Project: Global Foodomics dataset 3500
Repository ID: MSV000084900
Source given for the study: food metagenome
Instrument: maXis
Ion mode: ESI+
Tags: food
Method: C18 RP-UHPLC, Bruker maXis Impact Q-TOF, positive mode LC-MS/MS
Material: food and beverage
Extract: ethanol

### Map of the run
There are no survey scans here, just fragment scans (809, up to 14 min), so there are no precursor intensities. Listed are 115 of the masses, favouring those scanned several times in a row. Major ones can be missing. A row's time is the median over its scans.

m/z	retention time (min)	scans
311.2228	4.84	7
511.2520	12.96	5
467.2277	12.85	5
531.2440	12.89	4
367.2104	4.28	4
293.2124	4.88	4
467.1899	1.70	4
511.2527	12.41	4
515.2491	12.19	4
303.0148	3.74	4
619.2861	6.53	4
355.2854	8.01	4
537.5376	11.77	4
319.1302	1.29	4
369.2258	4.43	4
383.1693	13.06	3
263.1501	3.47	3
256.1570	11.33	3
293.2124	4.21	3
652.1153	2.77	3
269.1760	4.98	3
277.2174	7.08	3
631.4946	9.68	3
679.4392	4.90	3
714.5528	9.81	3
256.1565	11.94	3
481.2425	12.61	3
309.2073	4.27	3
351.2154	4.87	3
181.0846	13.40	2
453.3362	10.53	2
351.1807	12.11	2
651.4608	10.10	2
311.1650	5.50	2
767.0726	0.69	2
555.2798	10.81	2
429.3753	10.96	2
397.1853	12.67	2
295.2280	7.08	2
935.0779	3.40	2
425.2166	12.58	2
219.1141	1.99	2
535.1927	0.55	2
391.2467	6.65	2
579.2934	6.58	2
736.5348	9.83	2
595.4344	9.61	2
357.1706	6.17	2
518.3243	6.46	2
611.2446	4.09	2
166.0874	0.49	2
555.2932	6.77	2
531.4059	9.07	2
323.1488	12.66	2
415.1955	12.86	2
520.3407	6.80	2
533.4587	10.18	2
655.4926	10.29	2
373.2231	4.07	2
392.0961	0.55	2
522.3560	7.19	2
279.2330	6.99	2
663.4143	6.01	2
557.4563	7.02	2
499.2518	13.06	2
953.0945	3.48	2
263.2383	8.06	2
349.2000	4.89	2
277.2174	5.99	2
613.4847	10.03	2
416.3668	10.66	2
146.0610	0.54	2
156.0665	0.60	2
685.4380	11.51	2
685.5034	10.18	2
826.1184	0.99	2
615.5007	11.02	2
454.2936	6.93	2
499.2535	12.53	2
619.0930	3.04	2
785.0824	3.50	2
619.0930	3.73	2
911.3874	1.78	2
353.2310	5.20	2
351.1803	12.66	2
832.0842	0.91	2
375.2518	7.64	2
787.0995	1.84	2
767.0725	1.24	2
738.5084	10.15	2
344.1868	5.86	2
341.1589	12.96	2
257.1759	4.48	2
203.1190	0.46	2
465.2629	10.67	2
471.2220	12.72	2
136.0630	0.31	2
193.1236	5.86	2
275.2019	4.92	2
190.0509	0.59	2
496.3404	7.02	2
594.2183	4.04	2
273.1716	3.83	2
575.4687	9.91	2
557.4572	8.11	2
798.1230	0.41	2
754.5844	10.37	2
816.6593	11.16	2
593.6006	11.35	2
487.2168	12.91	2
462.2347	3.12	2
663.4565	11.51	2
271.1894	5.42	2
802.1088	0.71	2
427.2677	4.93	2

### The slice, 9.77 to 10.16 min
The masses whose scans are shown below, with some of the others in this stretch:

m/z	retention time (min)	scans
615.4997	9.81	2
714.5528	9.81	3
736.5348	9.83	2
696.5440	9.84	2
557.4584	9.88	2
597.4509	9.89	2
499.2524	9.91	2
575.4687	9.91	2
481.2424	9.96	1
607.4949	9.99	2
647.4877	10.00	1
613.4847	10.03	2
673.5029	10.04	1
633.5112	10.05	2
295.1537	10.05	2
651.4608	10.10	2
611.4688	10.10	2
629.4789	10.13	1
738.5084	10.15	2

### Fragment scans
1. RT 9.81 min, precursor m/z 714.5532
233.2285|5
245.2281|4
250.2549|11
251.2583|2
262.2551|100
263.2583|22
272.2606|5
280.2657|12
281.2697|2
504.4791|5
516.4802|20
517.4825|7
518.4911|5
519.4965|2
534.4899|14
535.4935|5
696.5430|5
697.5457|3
Tentatively the lipid HexCer 34:2;O3 (C40H75NO9, [M+H]+). Estimated probability 0.53.
Annotated peaks: 696.5430 = C40H74NO8+; 534.4899 = C34H64NO3+; 516.4802 = C34H62NO2+; 504.4791 = C33H62NO2+; 280.2657 = C18H34NO+; 272.2606 = C16H34NO2+; 262.2551 = C18H32N+; 250.2549 = C17H32N+; 233.2285 = C17H29+

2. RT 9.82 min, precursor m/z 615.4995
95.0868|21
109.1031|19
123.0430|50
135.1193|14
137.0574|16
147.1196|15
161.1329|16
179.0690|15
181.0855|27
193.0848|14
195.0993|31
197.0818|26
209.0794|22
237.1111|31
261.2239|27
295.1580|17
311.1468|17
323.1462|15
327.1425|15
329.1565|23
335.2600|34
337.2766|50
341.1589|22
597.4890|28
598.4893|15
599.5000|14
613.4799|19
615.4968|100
Losses from the precursor: H2O to 597.4890. By mass alone: 95.0868 C7H11+.

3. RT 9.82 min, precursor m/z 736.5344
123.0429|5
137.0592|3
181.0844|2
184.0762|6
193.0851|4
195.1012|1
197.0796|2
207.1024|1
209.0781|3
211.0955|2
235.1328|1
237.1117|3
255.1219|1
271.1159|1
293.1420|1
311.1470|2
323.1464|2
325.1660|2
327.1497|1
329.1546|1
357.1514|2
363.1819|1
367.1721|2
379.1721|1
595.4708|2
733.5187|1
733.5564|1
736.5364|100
Comes out with scan 1, and together they fit one molecule, C40H75NO9, as [M+H]+ there and [M+Na]+ here. From this scan alone: [M+H]+ of PC O-34:6, C42H74NO7P (rule-based lipid annotation).
Annotated peaks: 736.5364 = C42H75NO7P+ (precursor); 327.1497 = C19H21NO4+•; 323.1464 = C24H19O+; 311.1470 = C23H19O+; 207.1024 = C12H15O3+; 184.0762 = C12H10NO+

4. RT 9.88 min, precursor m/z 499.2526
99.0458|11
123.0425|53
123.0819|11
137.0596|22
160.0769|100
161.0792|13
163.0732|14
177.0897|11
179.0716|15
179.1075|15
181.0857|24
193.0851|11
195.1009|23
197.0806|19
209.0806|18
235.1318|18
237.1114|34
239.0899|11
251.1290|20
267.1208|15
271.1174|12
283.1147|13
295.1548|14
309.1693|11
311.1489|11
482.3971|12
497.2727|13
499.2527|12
By mass alone: 99.0458 C5H7O2+.

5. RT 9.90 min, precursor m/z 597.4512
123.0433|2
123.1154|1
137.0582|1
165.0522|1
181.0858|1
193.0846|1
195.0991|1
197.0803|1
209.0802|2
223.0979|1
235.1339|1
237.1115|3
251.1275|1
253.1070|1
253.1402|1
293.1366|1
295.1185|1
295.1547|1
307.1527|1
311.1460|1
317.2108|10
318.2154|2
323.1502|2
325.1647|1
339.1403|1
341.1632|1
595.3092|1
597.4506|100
Ion formula probably C36H62NaO5+. Another ion of the same compound would help confirm this. Estimated probability 0.61.
Annotated peaks: 597.4506 = C36H62NaO5+ (precursor); 317.2108 = C18H30NaO3+; 307.1527 = C15H24NaO5+; 253.1070 = C11H18NaO5+; 251.1275 = C12H20NaO4+; 237.1115 = C11H18NaO4+; 235.1339 = C14H19O3+; 223.0979 = C12H15O4+; 209.0802 = C9H14NaO4+; 197.0803 = C8H14NaO4+; 193.0846 = C9H14NaO3+; 181.0858 = C8H14NaO3+; 137.0582 = C6H10NaO2+; 123.0433 = C5H8NaO2+

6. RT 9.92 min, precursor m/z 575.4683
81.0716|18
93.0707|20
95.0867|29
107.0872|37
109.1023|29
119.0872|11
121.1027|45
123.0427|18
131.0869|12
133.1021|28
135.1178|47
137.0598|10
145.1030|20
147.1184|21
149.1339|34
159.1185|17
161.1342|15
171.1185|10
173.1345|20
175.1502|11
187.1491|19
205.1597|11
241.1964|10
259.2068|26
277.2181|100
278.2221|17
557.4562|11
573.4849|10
Ion formula probably C36H63O5+. Estimated probability 0.69.
Annotated peaks: 277.2181 = C18H29O2+; 259.2068 = C18H27O+; 241.1964 = C18H25+; 205.1597 = C14H21O+; 187.1491 = C14H19+; 175.1502 = C13H19+; 173.1345 = C13H17+; 171.1185 = C13H15+; 161.1342 = C12H17+; 159.1185 = C12H15+; 149.1339 = C11H17+; 147.1184 = C11H15+; 145.1030 = C11H13+; 135.1178 = C10H15+; 133.1021 = C10H13+; 131.0869 = C10H11+; 121.1027 = C9H13+; 119.0872 = C9H11+; 109.1023 = C8H13+; 107.0872 = C8H11+; 95.0867 = C7H11+; 93.0707 = C7H9+; 81.0716 = C6H9+

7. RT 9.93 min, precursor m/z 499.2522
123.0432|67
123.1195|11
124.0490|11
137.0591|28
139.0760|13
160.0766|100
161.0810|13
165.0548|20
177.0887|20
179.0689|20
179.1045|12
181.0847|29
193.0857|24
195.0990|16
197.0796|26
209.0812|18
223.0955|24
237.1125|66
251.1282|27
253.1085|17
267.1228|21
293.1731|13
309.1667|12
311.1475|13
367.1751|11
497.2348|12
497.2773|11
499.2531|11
Ion formula probably C23H40NaO10+. Another ion of the same compound would help confirm this. Estimated probability 0.50.
Annotated peaks: 499.2531 = C23H40NaO10+ (precursor); 367.1751 = C17H28NaO7+; 311.1475 = C14H24NaO6+; 293.1731 = C15H26NaO4+; 267.1228 = C12H20NaO5+; 253.1085 = C13H17O5+; 251.1282 = C12H20NaO4+; 237.1125 = C11H18NaO4+; 223.0955 = C10H16NaO4+; 197.0796 = C8H14NaO4+; 193.0857 = C9H14NaO3+; 181.0847 = C8H14NaO3+; 179.0689 = C8H12NaO3+; 139.0760 = C8H11O2+; 137.0591 = C6H10NaO2+; 123.0432 = C5H8NaO2+

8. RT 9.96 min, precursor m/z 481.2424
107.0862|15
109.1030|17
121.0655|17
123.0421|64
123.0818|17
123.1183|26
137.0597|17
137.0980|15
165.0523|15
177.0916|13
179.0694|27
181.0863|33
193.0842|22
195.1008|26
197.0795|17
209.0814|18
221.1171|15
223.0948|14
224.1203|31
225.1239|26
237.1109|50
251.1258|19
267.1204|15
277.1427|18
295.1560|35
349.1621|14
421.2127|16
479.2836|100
Ion formula probably C23H38NaO9+. This scan alone may not settle the call. Estimated probability 0.70.
Annotated peaks: 295.1560 = C16H23O5+; 277.1427 = C14H22NaO4+; 251.1258 = C12H20NaO4+; 237.1109 = C11H18NaO4+; 223.0948 = C10H16NaO4+; 221.1171 = C11H18NaO3+; 197.0795 = C8H14NaO4+; 195.1008 = C9H16NaO3+; 193.0842 = C9H14NaO3+; 181.0863 = C10H13O3+; 179.0694 = C8H12NaO3+; 177.0916 = C11H13O2+; 137.0980 = C9H13O+; 123.1183 = C9H15+; 123.0421 = C5H8NaO2+; 121.0655 = C8H9O+; 109.1030 = C8H13+; 107.0862 = C8H11+

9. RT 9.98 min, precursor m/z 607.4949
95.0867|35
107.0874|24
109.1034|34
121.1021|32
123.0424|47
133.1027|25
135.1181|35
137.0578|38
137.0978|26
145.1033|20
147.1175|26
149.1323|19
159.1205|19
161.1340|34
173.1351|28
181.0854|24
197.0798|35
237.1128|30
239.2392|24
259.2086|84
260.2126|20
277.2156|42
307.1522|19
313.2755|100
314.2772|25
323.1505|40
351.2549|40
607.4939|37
Ion formula probably C37H67O6+.

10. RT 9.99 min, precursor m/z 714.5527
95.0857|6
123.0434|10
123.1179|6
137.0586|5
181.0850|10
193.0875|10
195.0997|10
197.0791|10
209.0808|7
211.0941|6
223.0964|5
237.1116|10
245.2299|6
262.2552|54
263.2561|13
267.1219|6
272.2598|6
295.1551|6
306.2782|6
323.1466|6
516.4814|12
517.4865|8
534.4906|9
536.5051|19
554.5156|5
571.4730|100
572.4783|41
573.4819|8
Ion formula C40H76NO9+; adduct and structure open. This scan alone may not settle the call.

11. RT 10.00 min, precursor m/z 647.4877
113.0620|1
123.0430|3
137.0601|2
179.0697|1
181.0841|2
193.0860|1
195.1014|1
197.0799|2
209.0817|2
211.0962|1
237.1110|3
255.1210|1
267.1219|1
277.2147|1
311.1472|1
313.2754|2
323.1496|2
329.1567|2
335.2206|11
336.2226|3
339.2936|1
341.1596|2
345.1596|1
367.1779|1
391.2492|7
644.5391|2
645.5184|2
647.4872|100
Ion formula probably C37H68NaO7+. Estimated probability 0.52.
Annotated peaks: 647.4872 = C37H68NaO7+ (precursor); 391.2492 = C21H36NaO5+; 367.1779 = C17H28NaO7+; 341.1596 = C15H26NaO7+; 339.2936 = C21H39O3+; 335.2206 = C18H32NaO4+; 313.2754 = C19H37O3+; 277.2147 = C16H30NaO2+; 267.1219 = C12H20NaO5+; 255.1210 = C11H20NaO5+; 237.1110 = C11H18NaO4+; 211.0962 = C9H16NaO4+; 209.0817 = C11H13O4+; 197.0799 = C8H14NaO4+; 195.1014 = C9H16NaO3+; 193.0860 = C9H14NaO3+; 181.0841 = C8H14NaO3+; 179.0697 = C8H12NaO3+; 137.0601 = C8H9O2+; 123.0430 = C5H8NaO2+

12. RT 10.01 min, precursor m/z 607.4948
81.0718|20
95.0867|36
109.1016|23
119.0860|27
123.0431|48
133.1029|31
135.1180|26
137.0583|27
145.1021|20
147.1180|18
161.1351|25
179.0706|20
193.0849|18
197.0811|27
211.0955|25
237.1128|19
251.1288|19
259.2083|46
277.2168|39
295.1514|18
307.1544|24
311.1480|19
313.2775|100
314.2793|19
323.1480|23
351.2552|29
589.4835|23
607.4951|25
Ion formula probably C37H67O6+.
Annotated peaks: 607.4951 = C37H67O6+ (precursor); 351.2552 = C21H35O4+; 313.2775 = C19H37O3+; 277.2168 = C18H29O2+; 259.2083 = C18H27O+; 251.1288 = C14H19O4+; 237.1128 = C13H17O4+; 147.1180 = C11H15+; 145.1021 = C11H13+; 135.1180 = C10H15+; 133.1029 = C10H13+; 119.0860 = C9H11+; 109.1016 = C8H13+; 95.0867 = C7H11+

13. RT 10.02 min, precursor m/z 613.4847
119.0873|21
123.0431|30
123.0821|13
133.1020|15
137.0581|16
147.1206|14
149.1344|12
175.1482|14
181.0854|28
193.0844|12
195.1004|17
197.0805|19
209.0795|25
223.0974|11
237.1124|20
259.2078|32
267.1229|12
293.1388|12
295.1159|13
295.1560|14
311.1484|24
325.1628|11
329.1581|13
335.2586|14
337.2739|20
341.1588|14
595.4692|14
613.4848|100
Ion formula probably C39H65O5+.

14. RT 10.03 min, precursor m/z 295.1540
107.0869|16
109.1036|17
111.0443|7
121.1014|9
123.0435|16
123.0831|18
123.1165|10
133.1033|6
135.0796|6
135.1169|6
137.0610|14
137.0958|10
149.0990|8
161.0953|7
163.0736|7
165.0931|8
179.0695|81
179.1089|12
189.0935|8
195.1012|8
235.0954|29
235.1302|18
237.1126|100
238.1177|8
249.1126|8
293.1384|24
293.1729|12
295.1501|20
Ion formula probably C16H23O5+. The call may need more than this one scan.

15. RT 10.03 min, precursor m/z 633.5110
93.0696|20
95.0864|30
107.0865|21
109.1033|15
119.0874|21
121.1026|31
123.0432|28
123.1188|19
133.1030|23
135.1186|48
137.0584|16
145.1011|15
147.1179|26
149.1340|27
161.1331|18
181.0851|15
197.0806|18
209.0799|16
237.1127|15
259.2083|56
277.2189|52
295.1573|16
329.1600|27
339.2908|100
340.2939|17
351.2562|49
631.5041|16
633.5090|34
Ion formula probably C39H69O6+.
Annotated peaks: 351.2562 = C21H35O4+; 339.2908 = C21H39O3+; 295.1573 = C16H23O5+; 277.2189 = C18H29O2+; 259.2083 = C18H27O+; 237.1127 = C13H17O4+; 161.1331 = C12H17+; 149.1340 = C11H17+; 147.1179 = C11H15+; 135.1186 = C10H15+; 133.1030 = C10H13+; 123.1188 = C9H15+; 121.1026 = C9H13+; 119.0874 = C9H11+; 107.0865 = C8H11+; 95.0864 = C7H11+; 93.0696 = C7H9+

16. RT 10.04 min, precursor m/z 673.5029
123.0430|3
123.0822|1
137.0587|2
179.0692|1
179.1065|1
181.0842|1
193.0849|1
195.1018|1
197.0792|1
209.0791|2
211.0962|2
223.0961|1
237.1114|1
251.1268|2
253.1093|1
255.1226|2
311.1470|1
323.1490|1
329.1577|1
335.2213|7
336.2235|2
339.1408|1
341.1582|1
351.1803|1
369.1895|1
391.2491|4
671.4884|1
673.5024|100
Ion formula probably C39H70NaO7+.
Annotated peaks: 673.5024 = C39H70NaO7+ (precursor); 351.1803 = C17H28NaO6+; 335.2213 = C18H32NaO4+; 323.1490 = C15H24NaO6+; 255.1226 = C11H20NaO5+; 253.1093 = C13H17O5+; 251.1268 = C12H20NaO4+; 237.1114 = C11H18NaO4+; 223.0961 = C10H16NaO4+; 211.0962 = C9H16NaO4+; 209.0791 = C9H14NaO4+; 197.0792 = C8H14NaO4+; 195.1018 = C9H16NaO3+; 193.0849 = C9H14NaO3+; 181.0842 = C8H14NaO3+; 179.1065 = C9H16NaO2+; 179.0692 = C8H12NaO3+; 137.0587 = C6H10NaO2+; 123.0430 = C5H8NaO2+

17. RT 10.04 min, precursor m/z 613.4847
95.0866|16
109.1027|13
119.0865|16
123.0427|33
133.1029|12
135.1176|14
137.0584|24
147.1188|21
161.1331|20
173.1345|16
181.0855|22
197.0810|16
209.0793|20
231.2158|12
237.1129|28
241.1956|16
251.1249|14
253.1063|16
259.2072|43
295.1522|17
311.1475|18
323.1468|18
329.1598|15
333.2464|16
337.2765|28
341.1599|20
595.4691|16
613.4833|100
C39H65O5+; most likely C39H64O5 as [M+H]+. No structure assigned.

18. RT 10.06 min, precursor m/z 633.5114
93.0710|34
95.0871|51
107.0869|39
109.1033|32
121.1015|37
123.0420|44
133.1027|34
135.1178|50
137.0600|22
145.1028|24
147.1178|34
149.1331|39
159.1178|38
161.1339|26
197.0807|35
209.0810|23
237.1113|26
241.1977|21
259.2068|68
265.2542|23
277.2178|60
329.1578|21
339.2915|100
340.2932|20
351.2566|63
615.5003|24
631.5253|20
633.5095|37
Ion formula probably C39H69O6+.
Annotated peaks: 633.5095 = C39H69O6+ (precursor); 615.5003 = C39H67O5+; 351.2566 = C21H35O4+; 339.2915 = C21H39O3+; 277.2178 = C18H29O2+; 265.2542 = C18H33O+; 259.2068 = C18H27O+; 241.1977 = C18H25+; 161.1339 = C12H17+; 159.1178 = C12H15+; 149.1331 = C11H17+; 147.1178 = C11H15+; 145.1028 = C11H13+; 137.0600 = C8H9O2+; 135.1178 = C10H15+; 133.1027 = C10H13+; 121.1015 = C9H13+; 107.0869 = C8H11+; 95.0871 = C7H11+; 93.0710 = C7H9+

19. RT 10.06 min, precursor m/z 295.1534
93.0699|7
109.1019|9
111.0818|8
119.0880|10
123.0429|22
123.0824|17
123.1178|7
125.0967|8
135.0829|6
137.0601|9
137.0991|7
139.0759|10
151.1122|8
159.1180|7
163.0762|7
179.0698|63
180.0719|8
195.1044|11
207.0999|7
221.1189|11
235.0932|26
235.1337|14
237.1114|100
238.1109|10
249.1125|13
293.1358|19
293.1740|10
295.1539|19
Losses from the precursor: C2H6O to 249.1125, C2H4O2 to 235.1337. By mass alone: 159.1180 C12H15+, 123.1178 C9H15+, 111.0818 C7H11O+, 109.1019 C8H13+, 93.0699 C7H9+.

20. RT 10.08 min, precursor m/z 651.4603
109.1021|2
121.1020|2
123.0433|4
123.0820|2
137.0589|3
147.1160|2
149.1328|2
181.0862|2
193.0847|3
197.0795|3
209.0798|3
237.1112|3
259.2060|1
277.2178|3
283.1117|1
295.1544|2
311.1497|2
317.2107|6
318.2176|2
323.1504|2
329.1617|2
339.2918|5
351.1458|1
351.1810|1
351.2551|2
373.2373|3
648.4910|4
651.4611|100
Ion formula probably C39H64NaO6+.
Annotated peaks: 651.4611 = C39H64NaO6+ (precursor); 373.2373 = C21H34NaO4+; 317.2107 = C18H30NaO3+; 295.1544 = C14H24NaO5+; 259.2060 = C16H28NaO+; 237.1112 = C11H18NaO4+; 209.0798 = C9H14NaO4+; 197.0795 = C8H14NaO4+; 193.0847 = C9H14NaO3+; 181.0862 = C8H14NaO3+; 149.1328 = C11H17+; 137.0589 = C6H10NaO2+; 123.0433 = C5H8NaO2+; 121.1020 = C9H13+; 109.1021 = C8H13+

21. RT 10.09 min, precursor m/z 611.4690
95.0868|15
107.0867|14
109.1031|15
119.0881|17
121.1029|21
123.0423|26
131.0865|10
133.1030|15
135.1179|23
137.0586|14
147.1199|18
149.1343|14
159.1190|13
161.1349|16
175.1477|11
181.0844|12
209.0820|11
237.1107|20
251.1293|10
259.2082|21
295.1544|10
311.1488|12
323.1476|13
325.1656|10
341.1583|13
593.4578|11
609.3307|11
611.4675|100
Ion formula C39H63O5+; adduct and structure open. This scan alone may not settle the call.

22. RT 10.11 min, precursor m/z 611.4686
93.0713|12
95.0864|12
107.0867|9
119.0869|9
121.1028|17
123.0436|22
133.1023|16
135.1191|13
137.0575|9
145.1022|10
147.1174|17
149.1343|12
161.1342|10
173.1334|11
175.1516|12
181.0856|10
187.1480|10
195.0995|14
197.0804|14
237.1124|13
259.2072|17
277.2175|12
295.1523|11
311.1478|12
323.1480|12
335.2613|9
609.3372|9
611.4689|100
Ion formula probably C39H63O5+. This scan alone may not settle the call.

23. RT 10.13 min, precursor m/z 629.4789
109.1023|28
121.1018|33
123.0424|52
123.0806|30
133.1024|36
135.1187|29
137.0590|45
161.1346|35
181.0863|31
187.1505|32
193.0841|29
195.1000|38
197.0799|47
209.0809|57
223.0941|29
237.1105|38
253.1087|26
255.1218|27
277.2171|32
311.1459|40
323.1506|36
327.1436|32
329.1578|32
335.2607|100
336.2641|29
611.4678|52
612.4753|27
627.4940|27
Ranked ion formulas (unconfirmed): C37H66NaO6+, score 0.11. By mass alone: 161.1346 C12H17+, 135.1187 C10H15+, 133.1024 C10H13+, 121.1018 C9H13+, 109.1023 C8H13+.

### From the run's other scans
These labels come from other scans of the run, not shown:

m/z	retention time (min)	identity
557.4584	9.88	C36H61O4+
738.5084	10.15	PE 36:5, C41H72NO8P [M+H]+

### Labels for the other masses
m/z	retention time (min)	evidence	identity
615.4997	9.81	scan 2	no label
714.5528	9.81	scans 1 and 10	tentatively HexCer 34:2;O3, C40H75NO9 [M+H]+
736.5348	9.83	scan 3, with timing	PC O-34:6, C42H74NO7P [M+H]+, though it may just be [M+Na]+ of the molecule that gives 714.5528 (tentatively HexCer 34:2;O3)
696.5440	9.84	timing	probably [M+H-H2O]+ of the molecule that gives 714.5528 (tentatively HexCer 34:2;O3)
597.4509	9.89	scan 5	tentatively C36H62NaO5+
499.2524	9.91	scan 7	tentatively C23H40NaO10+
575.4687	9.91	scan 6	tentatively C36H63O5+
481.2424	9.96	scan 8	tentatively C23H38NaO9+
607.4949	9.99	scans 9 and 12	tentatively C37H67O6+
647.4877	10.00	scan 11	tentatively C37H68NaO7+
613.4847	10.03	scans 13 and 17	probably C39H64O5 [M+H]+
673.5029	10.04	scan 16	tentatively C39H70NaO7+
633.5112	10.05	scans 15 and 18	tentatively C39H69O6+
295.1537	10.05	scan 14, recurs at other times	tentatively C16H23O5+ (perhaps background, or a peak's tail)
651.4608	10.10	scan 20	tentatively C39H64NaO6+
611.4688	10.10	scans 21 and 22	probably C39H63O5+
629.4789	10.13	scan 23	no label

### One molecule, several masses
- At 9.81 min, 2 masses probably come from one molecule, tentatively HexCer 34:2;O3 (C40H75NO9): 714.5528 [M+H]+ and 696.5440 [M+H-H2O]+.